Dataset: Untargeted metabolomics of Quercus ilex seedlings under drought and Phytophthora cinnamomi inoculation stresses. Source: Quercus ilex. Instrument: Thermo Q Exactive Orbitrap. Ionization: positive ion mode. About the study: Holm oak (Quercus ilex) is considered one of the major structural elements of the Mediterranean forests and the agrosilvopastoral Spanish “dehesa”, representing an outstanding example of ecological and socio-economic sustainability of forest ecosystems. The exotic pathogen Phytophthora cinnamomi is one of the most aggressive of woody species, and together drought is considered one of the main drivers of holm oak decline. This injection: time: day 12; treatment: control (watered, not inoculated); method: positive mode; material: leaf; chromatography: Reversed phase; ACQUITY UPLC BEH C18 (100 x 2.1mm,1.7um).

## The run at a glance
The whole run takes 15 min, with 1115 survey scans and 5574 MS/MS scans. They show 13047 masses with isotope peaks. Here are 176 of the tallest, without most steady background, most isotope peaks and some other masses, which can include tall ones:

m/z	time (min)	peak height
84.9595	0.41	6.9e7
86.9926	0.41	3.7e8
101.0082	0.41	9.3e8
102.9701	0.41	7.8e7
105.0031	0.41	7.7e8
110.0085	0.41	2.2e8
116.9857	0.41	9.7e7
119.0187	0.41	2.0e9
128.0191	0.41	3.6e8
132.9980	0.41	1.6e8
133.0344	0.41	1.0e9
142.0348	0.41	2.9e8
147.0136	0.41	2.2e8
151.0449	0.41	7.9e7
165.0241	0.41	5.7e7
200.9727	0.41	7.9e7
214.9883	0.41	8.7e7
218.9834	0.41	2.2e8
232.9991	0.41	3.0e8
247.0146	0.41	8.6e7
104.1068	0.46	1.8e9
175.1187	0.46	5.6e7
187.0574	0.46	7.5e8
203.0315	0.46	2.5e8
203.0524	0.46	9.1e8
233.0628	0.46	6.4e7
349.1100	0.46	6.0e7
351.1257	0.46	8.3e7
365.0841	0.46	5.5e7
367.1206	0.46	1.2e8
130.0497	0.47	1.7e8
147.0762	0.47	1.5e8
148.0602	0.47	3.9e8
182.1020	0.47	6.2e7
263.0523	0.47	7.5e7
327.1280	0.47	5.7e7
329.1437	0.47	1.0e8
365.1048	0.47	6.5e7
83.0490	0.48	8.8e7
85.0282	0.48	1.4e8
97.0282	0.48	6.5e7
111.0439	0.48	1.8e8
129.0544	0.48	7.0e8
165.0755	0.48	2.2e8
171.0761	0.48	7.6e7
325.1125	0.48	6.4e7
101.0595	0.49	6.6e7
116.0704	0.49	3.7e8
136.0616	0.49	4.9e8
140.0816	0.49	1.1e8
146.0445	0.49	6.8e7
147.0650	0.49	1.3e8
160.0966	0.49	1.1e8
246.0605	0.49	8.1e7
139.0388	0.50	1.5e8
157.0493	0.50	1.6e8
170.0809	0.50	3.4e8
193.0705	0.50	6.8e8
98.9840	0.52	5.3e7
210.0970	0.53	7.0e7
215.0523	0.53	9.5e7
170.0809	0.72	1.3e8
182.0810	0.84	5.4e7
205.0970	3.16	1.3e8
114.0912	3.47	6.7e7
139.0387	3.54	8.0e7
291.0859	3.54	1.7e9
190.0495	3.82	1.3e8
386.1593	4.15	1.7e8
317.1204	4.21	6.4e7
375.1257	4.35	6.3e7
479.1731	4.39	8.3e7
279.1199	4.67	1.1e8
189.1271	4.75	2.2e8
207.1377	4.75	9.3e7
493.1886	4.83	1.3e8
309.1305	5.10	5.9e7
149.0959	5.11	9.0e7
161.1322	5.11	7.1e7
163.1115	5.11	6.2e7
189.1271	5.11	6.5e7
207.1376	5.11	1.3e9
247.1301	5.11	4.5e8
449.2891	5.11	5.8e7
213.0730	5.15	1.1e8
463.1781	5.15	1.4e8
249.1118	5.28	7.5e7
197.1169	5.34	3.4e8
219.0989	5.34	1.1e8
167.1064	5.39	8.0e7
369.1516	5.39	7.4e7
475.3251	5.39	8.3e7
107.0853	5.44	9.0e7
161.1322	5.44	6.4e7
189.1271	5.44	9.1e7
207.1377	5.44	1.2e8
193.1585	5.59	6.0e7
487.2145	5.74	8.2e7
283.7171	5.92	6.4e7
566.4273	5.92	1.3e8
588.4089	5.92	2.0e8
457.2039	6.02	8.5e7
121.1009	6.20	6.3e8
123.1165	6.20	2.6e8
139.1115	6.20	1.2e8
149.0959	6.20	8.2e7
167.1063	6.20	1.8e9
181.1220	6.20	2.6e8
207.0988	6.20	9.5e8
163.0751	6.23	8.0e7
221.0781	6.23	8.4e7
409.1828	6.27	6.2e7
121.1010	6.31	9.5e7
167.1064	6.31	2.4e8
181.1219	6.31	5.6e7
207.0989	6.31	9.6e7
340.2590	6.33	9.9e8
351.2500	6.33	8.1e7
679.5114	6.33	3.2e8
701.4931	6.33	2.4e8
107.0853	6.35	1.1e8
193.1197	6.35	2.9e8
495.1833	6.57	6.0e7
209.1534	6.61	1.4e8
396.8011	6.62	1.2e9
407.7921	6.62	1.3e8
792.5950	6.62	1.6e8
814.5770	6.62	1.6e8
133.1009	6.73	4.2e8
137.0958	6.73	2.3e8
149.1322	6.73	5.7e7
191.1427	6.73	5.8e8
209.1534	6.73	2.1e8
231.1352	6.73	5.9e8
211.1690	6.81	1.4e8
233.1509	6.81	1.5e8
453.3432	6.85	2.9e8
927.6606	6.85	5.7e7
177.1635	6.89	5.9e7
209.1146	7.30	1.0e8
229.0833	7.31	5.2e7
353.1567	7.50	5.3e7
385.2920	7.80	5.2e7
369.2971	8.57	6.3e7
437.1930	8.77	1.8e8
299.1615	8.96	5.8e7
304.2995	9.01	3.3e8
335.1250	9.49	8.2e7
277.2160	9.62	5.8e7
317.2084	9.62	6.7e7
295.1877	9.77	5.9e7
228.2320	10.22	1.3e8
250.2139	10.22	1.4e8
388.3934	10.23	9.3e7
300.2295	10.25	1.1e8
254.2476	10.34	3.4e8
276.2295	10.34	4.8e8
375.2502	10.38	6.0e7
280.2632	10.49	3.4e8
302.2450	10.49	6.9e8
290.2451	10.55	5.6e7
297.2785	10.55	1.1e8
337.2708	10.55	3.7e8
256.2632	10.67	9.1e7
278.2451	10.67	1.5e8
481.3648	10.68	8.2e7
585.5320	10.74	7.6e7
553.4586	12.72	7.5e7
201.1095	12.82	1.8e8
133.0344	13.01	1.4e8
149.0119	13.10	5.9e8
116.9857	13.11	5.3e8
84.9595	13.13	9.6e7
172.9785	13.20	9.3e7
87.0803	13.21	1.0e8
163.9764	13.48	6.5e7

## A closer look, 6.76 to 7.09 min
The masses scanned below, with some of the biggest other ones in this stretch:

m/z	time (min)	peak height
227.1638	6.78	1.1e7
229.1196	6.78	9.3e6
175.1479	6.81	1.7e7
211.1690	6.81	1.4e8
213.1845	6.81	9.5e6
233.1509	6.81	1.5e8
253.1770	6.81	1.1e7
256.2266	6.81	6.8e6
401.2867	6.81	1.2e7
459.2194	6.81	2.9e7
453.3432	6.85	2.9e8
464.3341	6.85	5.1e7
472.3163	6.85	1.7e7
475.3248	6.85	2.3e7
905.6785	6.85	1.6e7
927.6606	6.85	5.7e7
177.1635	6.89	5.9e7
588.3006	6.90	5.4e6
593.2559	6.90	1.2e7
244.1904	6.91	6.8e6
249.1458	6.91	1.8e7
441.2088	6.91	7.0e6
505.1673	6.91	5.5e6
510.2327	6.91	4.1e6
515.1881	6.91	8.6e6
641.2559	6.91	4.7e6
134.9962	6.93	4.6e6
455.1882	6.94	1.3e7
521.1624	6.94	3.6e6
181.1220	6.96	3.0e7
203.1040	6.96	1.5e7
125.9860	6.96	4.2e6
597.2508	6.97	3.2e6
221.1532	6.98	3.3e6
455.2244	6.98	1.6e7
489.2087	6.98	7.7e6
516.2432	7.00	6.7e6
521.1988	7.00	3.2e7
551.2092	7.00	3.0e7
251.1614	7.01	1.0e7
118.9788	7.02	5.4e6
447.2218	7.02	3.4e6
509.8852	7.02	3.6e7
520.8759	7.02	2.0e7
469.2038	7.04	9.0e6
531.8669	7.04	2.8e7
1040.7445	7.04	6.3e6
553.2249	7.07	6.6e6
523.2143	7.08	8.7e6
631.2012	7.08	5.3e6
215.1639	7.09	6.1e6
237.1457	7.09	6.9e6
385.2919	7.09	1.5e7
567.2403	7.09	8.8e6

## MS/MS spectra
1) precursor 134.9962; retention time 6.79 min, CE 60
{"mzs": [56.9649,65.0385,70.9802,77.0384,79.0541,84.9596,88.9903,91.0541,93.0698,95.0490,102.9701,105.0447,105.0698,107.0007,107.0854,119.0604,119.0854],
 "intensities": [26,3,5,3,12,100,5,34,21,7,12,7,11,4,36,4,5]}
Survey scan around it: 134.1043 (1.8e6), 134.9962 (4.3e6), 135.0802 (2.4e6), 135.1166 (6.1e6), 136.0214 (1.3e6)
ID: Likely calcium adduct ion: CaC2H7O4+. The spectrum may be mixed.

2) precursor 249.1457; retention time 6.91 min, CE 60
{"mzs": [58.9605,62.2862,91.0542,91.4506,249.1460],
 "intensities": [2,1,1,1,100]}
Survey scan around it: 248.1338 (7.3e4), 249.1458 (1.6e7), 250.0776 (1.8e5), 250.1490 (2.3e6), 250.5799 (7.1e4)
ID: Ion formula C13H22NaO3+; adduct and structure open. Another ion of the same compound would help confirm this.

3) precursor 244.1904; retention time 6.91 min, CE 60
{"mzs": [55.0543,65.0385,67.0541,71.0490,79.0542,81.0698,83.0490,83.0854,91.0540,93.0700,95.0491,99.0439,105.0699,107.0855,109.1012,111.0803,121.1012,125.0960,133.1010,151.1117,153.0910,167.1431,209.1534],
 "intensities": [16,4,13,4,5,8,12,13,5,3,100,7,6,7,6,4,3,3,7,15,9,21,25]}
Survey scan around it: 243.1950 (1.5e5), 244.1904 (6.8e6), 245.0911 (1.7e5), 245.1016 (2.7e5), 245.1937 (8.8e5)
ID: Ion formula C13H26NO3+; adduct and structure open.
Annotated peaks:
  209.1534 = C13H21O2+ (loss of H2O + NH3)
  167.1431 = C11H19O+ (loss of C2H7NO2)
  151.1117 = C10H15O+
  133.1010 = C10H13+
  109.1012 = C8H13+ (loss of C5H13NO3)
  107.0855 = C8H11+
  105.0699 = C8H9+
  99.0439 = C5H7O2+ (loss of C8H19NO)
  95.0491 = C6H7O+
  91.0540 = C7H7+
  83.0854 = C6H11+ (loss of C7H15NO3)
  83.0490 = C5H7O+ (loss of C8H19NO2)
  81.0698 = C6H9+ (loss of C7H17NO3)
  79.0542 = C6H7+
  67.0541 = C5H7+ (loss of C8H19NO3)
  55.0543 = C4H7+ (loss of C9H19NO3)

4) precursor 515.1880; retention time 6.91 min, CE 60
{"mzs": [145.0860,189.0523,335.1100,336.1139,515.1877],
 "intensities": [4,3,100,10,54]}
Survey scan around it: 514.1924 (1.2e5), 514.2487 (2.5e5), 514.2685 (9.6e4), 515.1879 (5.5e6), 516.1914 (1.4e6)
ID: Ion C25H32NaO10+, likely [M+Na]+ of C25H32O10; structure open.
Chance of each structure for C25H32O10 [M+Na]+:
  COc1cc(C2Oc3cc(CCCOC4OC(C)C(O)C(O)C4O)ccc3OC2CO)ccc1O 0.14
  COc1cc(C2Oc3ccc(CCCOC4OC(C)C(O)C(O)C4O)cc3OC2CO)ccc1O 0.07
  not listed 0.79
Annotated peaks:
  515.1877 = precursor
  335.1100 = C15H20NaO7+ (loss of C10H12O3)
  145.0860 = C7H13O3+

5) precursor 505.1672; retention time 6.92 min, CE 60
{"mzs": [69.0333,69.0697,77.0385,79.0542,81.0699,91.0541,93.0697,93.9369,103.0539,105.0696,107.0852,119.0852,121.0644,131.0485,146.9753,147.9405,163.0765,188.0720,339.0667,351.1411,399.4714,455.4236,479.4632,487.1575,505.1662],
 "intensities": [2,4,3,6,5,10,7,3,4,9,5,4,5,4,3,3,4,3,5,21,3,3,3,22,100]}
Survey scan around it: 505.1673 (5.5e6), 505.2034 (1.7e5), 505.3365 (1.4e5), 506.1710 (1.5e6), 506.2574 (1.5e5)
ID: Best ion formula, uncertain: C23H30NaO11+.
Annotated peaks:
  505.1662 = precursor
  487.1575 = C23H28NaO10+ (loss of H2O)
  351.1411 = C16H24NaO7+ (loss of C7H6O4)
  131.0485 = C9H7O+
  121.0644 = C8H9O+
  119.0852 = C9H11+
  107.0852 = C8H11+
  105.0696 = C8H9+
  103.0539 = C8H7+
  93.0697 = C7H9+
  91.0541 = C7H7+
  81.0699 = C6H9+
  79.0542 = C6H7+
  77.0385 = C6H5+
  69.0697 = C5H9+
  69.0333 = C4H5O+

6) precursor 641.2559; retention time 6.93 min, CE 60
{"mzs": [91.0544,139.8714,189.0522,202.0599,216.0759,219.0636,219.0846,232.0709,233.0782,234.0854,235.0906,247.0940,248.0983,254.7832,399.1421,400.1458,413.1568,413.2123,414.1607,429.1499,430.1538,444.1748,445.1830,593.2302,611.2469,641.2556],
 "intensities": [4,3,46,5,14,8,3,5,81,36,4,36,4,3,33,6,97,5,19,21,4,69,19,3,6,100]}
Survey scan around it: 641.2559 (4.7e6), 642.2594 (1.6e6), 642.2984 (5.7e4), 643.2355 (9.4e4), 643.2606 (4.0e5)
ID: Ion C32H42NaO12+, likely [M+Na]+ of C32H42O12; structure open. Likely class: Dibenzylbutane lignans.
Annotated peaks:
  641.2556 = precursor
  611.2469 = C31H40NaO11+ (loss of CH2O)
  445.1830 = C22H30NaO8+ (loss of C10H12O4)
  444.1748 = C22H29NaO8+•
  413.1568 = C21H26NaO7+
  399.1421 = C20H24NaO7+
  247.0940 = C12H16NaO4+
  234.0854 = C11H15NaO4+•
  233.0782 = C11H14NaO4+
  216.0759 = C11H13NaO3+•
  189.0522 = C9H10NaO3+

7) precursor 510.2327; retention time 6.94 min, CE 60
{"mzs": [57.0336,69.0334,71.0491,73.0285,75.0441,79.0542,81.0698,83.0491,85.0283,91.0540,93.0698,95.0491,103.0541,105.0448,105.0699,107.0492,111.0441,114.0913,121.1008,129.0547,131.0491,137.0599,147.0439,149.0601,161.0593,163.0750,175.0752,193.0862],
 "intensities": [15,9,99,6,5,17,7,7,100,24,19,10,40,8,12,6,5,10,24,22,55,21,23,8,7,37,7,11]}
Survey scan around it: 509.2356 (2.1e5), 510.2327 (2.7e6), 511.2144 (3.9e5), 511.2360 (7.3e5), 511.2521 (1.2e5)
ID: Elutes with scan 4, and together they fit one molecule, C25H32O10, as [M+Na]+ there and [M+NH4]+ here. So this ion is probably C25H36NO10+.
Chance of each structure for C25H32O10 [M+NH4]+:
  Massonianoside B, COc1cc(C2Oc3c(O)cc(CCCO)cc3C2CO)ccc1OC1OC(C)C(O)C(O)C1O 0.21
  COc1cc(C2Oc3cc(CCCO)ccc3OC2COC2OC(C)C(O)C(O)C2O)ccc1O 0.06
  COc1cc(C2Oc3ccc(CCCOC4OC(C)C(O)C(O)C4O)cc3OC2CO)ccc1O 0.04
  COc1cc(C2Oc3cc(CCCOC4OC(C)C(O)C(O)C4O)ccc3OC2CO)ccc1O 0.04
  not listed 0.65
Annotated peaks:
  193.0862 = C11H13O3+
  175.0752 = C11H11O2+
  163.0750 = C10H11O2+
  161.0593 = C10H9O2+
  149.0601 = C9H9O2+
  147.0439 = C9H7O2+
  137.0599 = C8H9O2+
  131.0491 = C9H7O+
  129.0547 = C6H9O3+
  121.1008 = C9H13+
  111.0441 = C6H7O2+
  107.0492 = C7H7O+
  105.0699 = C8H9+
  103.0541 = C8H7+
  95.0491 = C6H7O+
  93.0698 = C7H9+
  91.0540 = C7H7+
  85.0283 = C4H5O2+
  83.0491 = C5H7O+
  81.0698 = C6H9+
  79.0542 = C6H7+
  75.0441 = C3H7O2+
  73.0285 = C3H5O2+
  71.0491 = C4H7O+
  69.0334 = C4H5O+
  57.0336 = C3H5O+

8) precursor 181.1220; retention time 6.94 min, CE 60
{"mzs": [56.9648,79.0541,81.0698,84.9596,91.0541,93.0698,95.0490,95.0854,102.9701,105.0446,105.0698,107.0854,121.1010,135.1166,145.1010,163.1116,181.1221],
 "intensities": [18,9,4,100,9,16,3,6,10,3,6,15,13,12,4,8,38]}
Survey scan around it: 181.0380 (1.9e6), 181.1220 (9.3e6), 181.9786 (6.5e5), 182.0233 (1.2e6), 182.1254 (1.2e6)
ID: [M+H]+ of C11H16O2; best candidate, uncertain: Dihydroactinidiolide, CC1(C)CCCC2(C)OC(=O)C=C12. Some main peaks are unassigned, so the spectrum may be mixed.

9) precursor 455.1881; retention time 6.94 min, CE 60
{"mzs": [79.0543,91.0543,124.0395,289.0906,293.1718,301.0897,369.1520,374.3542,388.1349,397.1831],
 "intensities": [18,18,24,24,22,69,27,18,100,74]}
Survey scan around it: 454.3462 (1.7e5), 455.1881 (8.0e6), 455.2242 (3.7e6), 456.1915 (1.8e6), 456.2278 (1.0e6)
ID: Fragments with one fitting formula: 124.0395 C6H6NO2+, 91.0543 C7H7+, 79.0543 C6H7+.

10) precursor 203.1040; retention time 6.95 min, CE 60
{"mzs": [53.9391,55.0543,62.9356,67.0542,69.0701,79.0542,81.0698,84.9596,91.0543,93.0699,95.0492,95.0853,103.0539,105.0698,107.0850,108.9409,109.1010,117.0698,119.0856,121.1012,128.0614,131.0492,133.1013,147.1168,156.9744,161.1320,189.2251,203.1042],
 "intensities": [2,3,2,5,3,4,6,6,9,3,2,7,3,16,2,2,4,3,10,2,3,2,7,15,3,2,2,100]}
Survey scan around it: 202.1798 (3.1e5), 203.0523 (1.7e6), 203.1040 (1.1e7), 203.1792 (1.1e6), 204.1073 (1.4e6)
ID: Elutes with scan 8, and together they fit one molecule, C11H16O2, as [M+H]+ there and [M+Na]+ here. [M+Na]+ of C11H16O2; best candidate, uncertain: Dihydroactinidiolide, CC1(C)CCCC2(C)OC(=O)C=C12. Another ion of the same compound would help confirm this.
Annotated peaks:
  203.1042 = precursor
  133.1013 = C10H13+ (loss of CH3NaO2)
  121.1012 = C9H13+ (loss of C2H3NaO2)
  119.0856 = C9H11+ (loss of C2H5NaO2)
  117.0698 = C9H9+
  109.1010 = C8H13+ (loss of C3H3NaO2)
  107.0850 = C8H11+ (loss of C3H5NaO2)
  105.0698 = C8H9+ (loss of C3H7NaO2)
  103.0539 = C8H7+
  95.0853 = C7H11+ (loss of C4H5NaO2)
  95.0492 = C6H7O+ (loss of C5H9NaO)
  93.0699 = C7H9+ (loss of C4H7NaO2)
  91.0543 = C7H7+ (loss of C4H9NaO2)
  81.0698 = C6H9+ (loss of C5H7NaO2)
  79.0542 = C6H7+ (loss of C5H9NaO2)
  69.0701 = C5H9+ (loss of C6H7NaO2)
  67.0542 = C5H7+ (loss of C6H9NaO2)
  55.0543 = C4H7+ (loss of C7H9NaO2)

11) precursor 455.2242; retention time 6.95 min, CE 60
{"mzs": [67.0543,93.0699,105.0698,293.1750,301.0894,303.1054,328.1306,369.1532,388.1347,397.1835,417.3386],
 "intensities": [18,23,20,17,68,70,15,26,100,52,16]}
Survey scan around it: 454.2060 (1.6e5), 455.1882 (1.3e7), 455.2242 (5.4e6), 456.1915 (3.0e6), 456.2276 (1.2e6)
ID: Best ion formula, uncertain: C21H36NaO9+. A better scan would help confirm this. The spectrum may be mixed.
Annotated peaks:
  397.1835 = C18H30NaO8+ (loss of C3H6O)
  303.1054 = C11H20NaO8+ (loss of C10H16O)
  301.0894 = C11H18NaO8+ (loss of C10H18O)
  293.1750 = C17H25O4+
  105.0698 = C8H9+
  93.0699 = C7H9+
  67.0543 = C5H7+

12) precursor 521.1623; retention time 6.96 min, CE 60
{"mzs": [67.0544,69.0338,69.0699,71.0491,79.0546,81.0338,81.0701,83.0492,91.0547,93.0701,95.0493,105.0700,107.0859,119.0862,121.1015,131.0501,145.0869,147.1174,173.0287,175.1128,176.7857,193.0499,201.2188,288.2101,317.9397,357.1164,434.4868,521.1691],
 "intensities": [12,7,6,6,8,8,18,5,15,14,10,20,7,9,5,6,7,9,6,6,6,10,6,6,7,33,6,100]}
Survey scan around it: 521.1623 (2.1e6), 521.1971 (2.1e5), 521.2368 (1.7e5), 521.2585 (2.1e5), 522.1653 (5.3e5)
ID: Fragments with one fitting formula: 107.0859 C8H11+, 105.0700 C8H9+, 95.0493 C6H7O+, 93.0701 C7H9+, 83.0492 C5H7O+, 81.0701 C6H9+, 81.0338 C5H5O+, 79.0546 C6H7+, 71.0491 C4H7O+, 69.0699 C5H9+, 69.0338 C4H5O+, 67.0544 C5H7+.

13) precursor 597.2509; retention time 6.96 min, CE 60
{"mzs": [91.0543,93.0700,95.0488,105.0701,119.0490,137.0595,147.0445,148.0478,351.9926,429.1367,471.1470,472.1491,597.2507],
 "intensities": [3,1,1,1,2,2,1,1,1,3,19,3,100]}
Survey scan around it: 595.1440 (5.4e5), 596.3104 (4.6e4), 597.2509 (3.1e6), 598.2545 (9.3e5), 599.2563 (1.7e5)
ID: Best ion formula, uncertain: C27H42NaO13+.
Annotated peaks:
  597.2507 = precursor
  471.1470 = C19H28NaO12+ (loss of C8H14O)
  429.1367 = C17H26NaO11+ (loss of C10H16O2)
  147.0445 = C9H7O2+
  137.0595 = C8H9O2+
  119.0490 = C8H7O+
  105.0701 = C8H9+
  95.0488 = C6H7O+
  93.0700 = C7H9+
  91.0543 = C7H7+

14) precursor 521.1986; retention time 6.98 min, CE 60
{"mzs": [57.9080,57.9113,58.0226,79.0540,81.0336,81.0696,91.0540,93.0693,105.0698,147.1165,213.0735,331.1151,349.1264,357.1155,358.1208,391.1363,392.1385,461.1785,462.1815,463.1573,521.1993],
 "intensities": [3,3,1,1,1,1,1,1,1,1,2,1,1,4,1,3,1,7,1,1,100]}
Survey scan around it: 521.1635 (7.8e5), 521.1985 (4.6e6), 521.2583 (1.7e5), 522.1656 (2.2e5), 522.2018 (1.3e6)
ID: Ion C24H34NaO11+, likely [M+Na]+ of C24H34O11; structure open.
Annotated peaks:
  521.1993 = precursor
  463.1573 = C21H28NaO10+ (loss of C3H6O)
  461.1785 = C22H30NaO9+ (loss of C2H4O2)
  391.1363 = C18H24NaO8+ (loss of C6H10O3)
  357.1155 = C14H22NaO9+ (loss of C10H12O2)
  349.1264 = C16H22NaO7+ (loss of C8H12O4)
  331.1151 = C16H20NaO6+ (loss of C8H14O5)
  213.0735 = C8H14NaO5+
  147.1165 = C11H15+
  105.0698 = C8H9+
  93.0693 = C7H9+
  91.0540 = C7H7+
  81.0696 = C6H9+
  81.0336 = C5H5O+
  79.0540 = C6H7+

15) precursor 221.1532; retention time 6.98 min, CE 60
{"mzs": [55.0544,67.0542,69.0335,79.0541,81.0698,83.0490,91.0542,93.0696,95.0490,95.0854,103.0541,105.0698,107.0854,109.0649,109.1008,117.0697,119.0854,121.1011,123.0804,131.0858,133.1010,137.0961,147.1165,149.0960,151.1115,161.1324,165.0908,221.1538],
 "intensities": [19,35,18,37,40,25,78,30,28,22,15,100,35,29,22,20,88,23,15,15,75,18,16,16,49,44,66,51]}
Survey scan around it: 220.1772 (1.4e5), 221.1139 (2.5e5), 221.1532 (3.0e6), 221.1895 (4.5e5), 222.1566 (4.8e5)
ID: Ion formula C14H21O2+; adduct and structure open.
Annotated peaks:
  221.1538 = precursor
  165.0908 = C10H13O2+ (loss of C4H8)
  161.1324 = C12H17+ (loss of C2H4O2)
  151.1115 = C10H15O+ (loss of C4H6O)
  149.0960 = C10H13O+ (loss of C4H8O)
  147.1165 = C11H15+ (loss of C3H6O2)
  137.0961 = C9H13O+ (loss of C5H8O)
  133.1010 = C10H13+ (loss of C4H8O2)
  131.0858 = C10H11+ (loss of C4H10O2)
  123.0804 = C8H11O+ (loss of C6H10O)
  121.1011 = C9H13+ (loss of C5H8O2)
  119.0854 = C9H11+ (loss of C5H10O2)
  117.0697 = C9H9+ (loss of C5H12O2)
  109.1008 = C8H13+ (loss of C6H8O2)
  109.0649 = C7H9O+ (loss of C7H12O)
  107.0854 = C8H11+ (loss of C6H10O2)
  105.0698 = C8H9+ (loss of C6H12O2)
  103.0541 = C8H7+ (loss of C6H14O2)
  95.0854 = C7H11+ (loss of C7H10O2)
  95.0490 = C6H7O+ (loss of C8H14O)
  93.0696 = C7H9+ (loss of C7H12O2)
  91.0542 = C7H7+ (loss of C7H14O2)
  83.0490 = C5H7O+ (loss of C9H14O)
  81.0698 = C6H9+ (loss of C8H12O2)
  79.0541 = C6H7+ (loss of C8H14O2)
  69.0335 = C4H5O+ (loss of C10H16O)
  67.0542 = C5H7+ (loss of C9H14O2)
  55.0544 = C4H7+ (loss of C10H14O2)

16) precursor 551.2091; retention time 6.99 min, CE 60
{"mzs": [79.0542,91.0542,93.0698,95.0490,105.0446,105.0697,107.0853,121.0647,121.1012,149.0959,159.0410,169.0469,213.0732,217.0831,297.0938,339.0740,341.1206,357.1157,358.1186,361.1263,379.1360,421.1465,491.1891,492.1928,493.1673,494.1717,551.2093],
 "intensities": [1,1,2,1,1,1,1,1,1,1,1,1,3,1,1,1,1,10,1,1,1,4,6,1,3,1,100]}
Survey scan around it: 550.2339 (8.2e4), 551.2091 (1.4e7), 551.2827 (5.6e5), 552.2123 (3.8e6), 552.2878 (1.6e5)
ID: Ion C25H36NaO12+, likely [M+Na]+ of C25H36O12; structure open.
Annotated peaks:
  551.2093 = precursor
  493.1673 = C22H30NaO11+ (loss of C3H6O)
  491.1891 = C23H32NaO10+ (loss of C2H4O2)
  421.1465 = C19H26NaO9+ (loss of C6H10O3)
  379.1360 = C17H24NaO8+ (loss of C8H12O4)
  361.1263 = C17H22NaO7+ (loss of C8H14O5)
  357.1157 = C14H22NaO9+ (loss of C11H14O3)
  341.1206 = C14H22NaO8+
  297.0938 = C12H18NaO7+
  217.0831 = C11H14NaO3+
  213.0732 = C8H14NaO5+
  169.0469 = C6H10NaO4+
  159.0410 = C8H8NaO2+
  149.0959 = C10H13O+
  121.1012 = C9H13+
  121.0647 = C8H9O+
  107.0853 = C8H11+
  105.0697 = C8H9+
  95.0490 = C6H7O+
  93.0698 = C7H9+
  91.0542 = C7H7+
  79.0542 = C6H7+

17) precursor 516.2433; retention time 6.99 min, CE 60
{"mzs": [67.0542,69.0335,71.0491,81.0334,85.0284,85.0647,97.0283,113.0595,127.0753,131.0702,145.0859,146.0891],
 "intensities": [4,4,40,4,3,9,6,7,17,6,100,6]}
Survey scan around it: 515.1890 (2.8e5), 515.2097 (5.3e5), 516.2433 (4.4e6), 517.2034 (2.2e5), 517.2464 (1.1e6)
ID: Elutes with scan 14, and together they fit one molecule, C24H34O11, as [M+Na]+ there and [M+NH4]+ here. That would make the ion C24H38NO11+.
Annotated peaks:
  145.0859 = C7H13O3+
  131.0702 = C6H11O3+
  127.0753 = C7H11O2+
  113.0595 = C6H9O2+
  97.0283 = C5H5O2+
  85.0647 = C5H9O+
  71.0491 = C4H7O+
  69.0335 = C4H5O+

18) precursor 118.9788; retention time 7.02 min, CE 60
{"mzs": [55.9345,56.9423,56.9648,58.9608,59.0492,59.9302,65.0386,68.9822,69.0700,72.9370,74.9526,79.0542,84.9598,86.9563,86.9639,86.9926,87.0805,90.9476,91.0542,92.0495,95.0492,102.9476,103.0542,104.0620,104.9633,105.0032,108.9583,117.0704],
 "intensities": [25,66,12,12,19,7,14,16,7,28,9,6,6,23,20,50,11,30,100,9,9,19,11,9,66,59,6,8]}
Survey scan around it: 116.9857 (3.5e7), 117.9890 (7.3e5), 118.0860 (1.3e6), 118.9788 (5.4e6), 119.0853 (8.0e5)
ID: Reads as inorganic or metal-containing ion.

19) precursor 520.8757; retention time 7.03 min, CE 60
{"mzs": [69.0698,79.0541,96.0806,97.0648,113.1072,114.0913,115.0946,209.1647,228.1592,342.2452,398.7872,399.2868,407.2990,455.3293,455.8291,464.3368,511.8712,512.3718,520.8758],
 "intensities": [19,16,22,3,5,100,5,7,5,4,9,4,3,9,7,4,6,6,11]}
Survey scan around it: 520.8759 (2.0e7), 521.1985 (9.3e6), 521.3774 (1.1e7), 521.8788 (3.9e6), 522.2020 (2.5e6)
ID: Reads as multiply charged ion. Another ion of the same compound would help confirm this.

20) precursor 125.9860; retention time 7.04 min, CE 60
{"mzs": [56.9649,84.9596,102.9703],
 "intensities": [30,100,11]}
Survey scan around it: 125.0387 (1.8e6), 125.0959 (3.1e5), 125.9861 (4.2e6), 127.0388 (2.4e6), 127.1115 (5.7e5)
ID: Likely calcium adduct ion: CaC3H4NO2+.

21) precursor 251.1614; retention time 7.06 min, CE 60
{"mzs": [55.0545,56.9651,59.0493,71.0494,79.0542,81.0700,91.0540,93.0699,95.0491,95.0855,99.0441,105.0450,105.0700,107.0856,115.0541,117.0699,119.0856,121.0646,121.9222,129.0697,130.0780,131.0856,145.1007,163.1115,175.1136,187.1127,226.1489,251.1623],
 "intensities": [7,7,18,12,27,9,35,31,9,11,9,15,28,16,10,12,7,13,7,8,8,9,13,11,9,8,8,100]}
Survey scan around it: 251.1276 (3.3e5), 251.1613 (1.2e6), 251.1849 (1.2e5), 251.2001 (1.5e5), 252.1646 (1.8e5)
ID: Best ion formula, uncertain: C13H24NaO3+.
Annotated peaks:
  251.1623 = precursor
  163.1115 = C11H15O+
  145.1007 = C11H13+
  131.0856 = C10H11+
  121.0646 = C8H9O+
  119.0856 = C9H11+
  117.0699 = C9H9+
  107.0856 = C8H11+
  105.0700 = C8H9+
  99.0441 = C5H7O2+ (loss of C8H17NaO)
  95.0855 = C7H11+ (loss of C6H13NaO3)
  95.0491 = C6H7O+
  93.0699 = C7H9+
  91.0540 = C7H7+
  81.0700 = C6H9+ (loss of C7H15NaO3)
  79.0542 = C6H7+
  71.0494 = C4H7O+ (loss of C9H17NaO2)
  59.0493 = C3H7O+ (loss of C10H17NaO2)
  55.0545 = C4H7+ (loss of C9H17NaO3)

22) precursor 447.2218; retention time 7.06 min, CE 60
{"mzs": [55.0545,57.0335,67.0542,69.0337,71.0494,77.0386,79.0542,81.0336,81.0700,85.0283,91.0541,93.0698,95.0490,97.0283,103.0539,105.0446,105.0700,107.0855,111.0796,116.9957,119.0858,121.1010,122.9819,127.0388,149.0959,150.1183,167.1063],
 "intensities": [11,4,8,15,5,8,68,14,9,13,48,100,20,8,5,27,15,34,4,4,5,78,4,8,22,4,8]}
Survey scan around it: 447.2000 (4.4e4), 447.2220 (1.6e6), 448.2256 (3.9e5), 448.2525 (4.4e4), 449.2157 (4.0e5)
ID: Ion C21H35O10+, likely [M+H]+ of C21H34O10; structure open. Likely class: Saccharolipids.
Annotated peaks:
  167.1063 = C10H15O2+
  149.0959 = C10H13O+
  127.0388 = C6H7O3+
  121.1010 = C9H13+
  119.0858 = C9H11+
  111.0796 = C7H11O+
  107.0855 = C8H11+
  105.0700 = C8H9+
  103.0539 = C8H7+
  97.0283 = C5H5O2+
  95.0490 = C6H7O+
  93.0698 = C7H9+
  91.0541 = C7H7+
  85.0283 = C4H5O2+
  81.0700 = C6H9+
  81.0336 = C5H5O+
  79.0542 = C6H7+
  77.0386 = C6H5+
  71.0494 = C4H7O+
  69.0337 = C4H5O+
  67.0542 = C5H7+
  57.0335 = C3H5O+
  55.0545 = C4H7+

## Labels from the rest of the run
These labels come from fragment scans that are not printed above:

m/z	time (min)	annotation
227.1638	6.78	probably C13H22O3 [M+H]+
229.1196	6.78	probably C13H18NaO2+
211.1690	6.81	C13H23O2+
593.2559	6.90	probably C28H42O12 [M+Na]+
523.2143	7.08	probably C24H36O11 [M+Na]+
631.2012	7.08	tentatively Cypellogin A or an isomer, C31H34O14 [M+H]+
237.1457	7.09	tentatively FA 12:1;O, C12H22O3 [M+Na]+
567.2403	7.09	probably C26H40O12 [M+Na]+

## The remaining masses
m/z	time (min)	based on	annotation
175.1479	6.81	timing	probably [M+H-2H2O]+ of the molecule that gives 211.1690 (C13H22O2)
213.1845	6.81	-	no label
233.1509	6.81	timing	probably [M+Na]+ of the molecule that gives 211.1690 (C13H22O2)
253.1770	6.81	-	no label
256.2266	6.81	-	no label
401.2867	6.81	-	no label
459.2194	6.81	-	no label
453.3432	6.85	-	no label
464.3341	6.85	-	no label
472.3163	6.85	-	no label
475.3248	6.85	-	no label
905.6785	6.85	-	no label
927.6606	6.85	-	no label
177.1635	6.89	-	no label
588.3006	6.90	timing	probably [M+NH4]+ of the molecule that gives 593.2559 (C28H42O12)
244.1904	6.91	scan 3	C13H26NO3+
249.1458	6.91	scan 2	probably C13H22NaO3+
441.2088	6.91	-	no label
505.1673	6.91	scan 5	tentatively C23H30NaO11+
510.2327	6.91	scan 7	probably C25H32O10 [M+NH4]+
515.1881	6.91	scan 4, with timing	probably [M+Na]+ of the molecule that gives 510.2327 (C25H32O10)
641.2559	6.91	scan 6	probably C32H42O12 [M+Na]+
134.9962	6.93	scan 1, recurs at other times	probably a calcium adduct ion (perhaps background, or a peak's tail)
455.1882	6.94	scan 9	no label
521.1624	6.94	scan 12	no label
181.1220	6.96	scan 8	tentatively Dihydroactinidiolide, C11H16O2 [M+H]+ (the spectrum may be mixed)
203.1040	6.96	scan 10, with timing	probably [M+Na]+ of the molecule that gives 181.1220 (tentatively Dihydroactinidiolide)
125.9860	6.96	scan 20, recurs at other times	probably a calcium adduct ion (perhaps background, or a peak's tail)
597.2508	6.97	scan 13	tentatively C27H42NaO13+
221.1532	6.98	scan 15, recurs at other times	C14H21O2+ (perhaps background, or a peak's tail)
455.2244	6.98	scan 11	tentatively C21H36NaO9+ (the spectrum may be mixed)
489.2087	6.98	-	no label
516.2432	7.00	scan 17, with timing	probably [M+NH4]+ of the molecule that gives 521.1988 (C24H34O11)
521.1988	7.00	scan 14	probably C24H34O11 [M+Na]+
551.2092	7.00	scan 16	probably C25H36O12 [M+Na]+
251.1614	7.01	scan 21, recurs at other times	tentatively C13H24NaO3+ (perhaps background, or a peak's tail)
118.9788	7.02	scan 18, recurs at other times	probably an inorganic or metal-containing ion (perhaps background, or a peak's tail)
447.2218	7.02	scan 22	probably C21H34O10 [M+H]+
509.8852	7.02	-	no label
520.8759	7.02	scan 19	probably a multiply charged ion
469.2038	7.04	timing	probably [M+Na]+ of the molecule that gives 447.2218 (C21H34O10)
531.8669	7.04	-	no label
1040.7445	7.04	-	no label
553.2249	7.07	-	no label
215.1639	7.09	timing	probably [M+H]+ of the molecule that gives 237.1457 (tentatively FA 12:1;O)
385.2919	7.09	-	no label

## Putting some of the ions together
- At 6.81 min, 3 masses probably come from one molecule, C13H22O2: 211.1690 [M+H]+, 233.1509 [M+Na]+ and 175.1479 [M+H-2H2O]+.
- At 6.90 min, 2 masses probably come from one molecule, C28H42O12: 593.2559 [M+Na]+ and 588.3006 [M+NH4]+.
- At 6.91 min, 2 masses probably come from one molecule, C25H32O10: 510.2327 [M+NH4]+ and 515.1881 [M+Na]+.
- At 6.96 min, 2 masses probably come from one molecule, tentatively Dihydroactinidiolide (C11H16O2): 181.1220 [M+H]+ and 203.1040 [M+Na]+.
- At 7.00 min, 2 masses probably come from one molecule, C24H34O11: 521.1988 [M+Na]+ and 516.2432 [M+NH4]+.
- At 7.02 min, 2 masses probably come from one molecule, C21H34O10: 447.2218 [M+H]+ and 469.2038 [M+Na]+.
- At 7.09 min, 2 masses probably come from one molecule, tentatively FA 12:1;O (C12H22O3): 237.1457 [M+Na]+ and 215.1639 [M+H]+.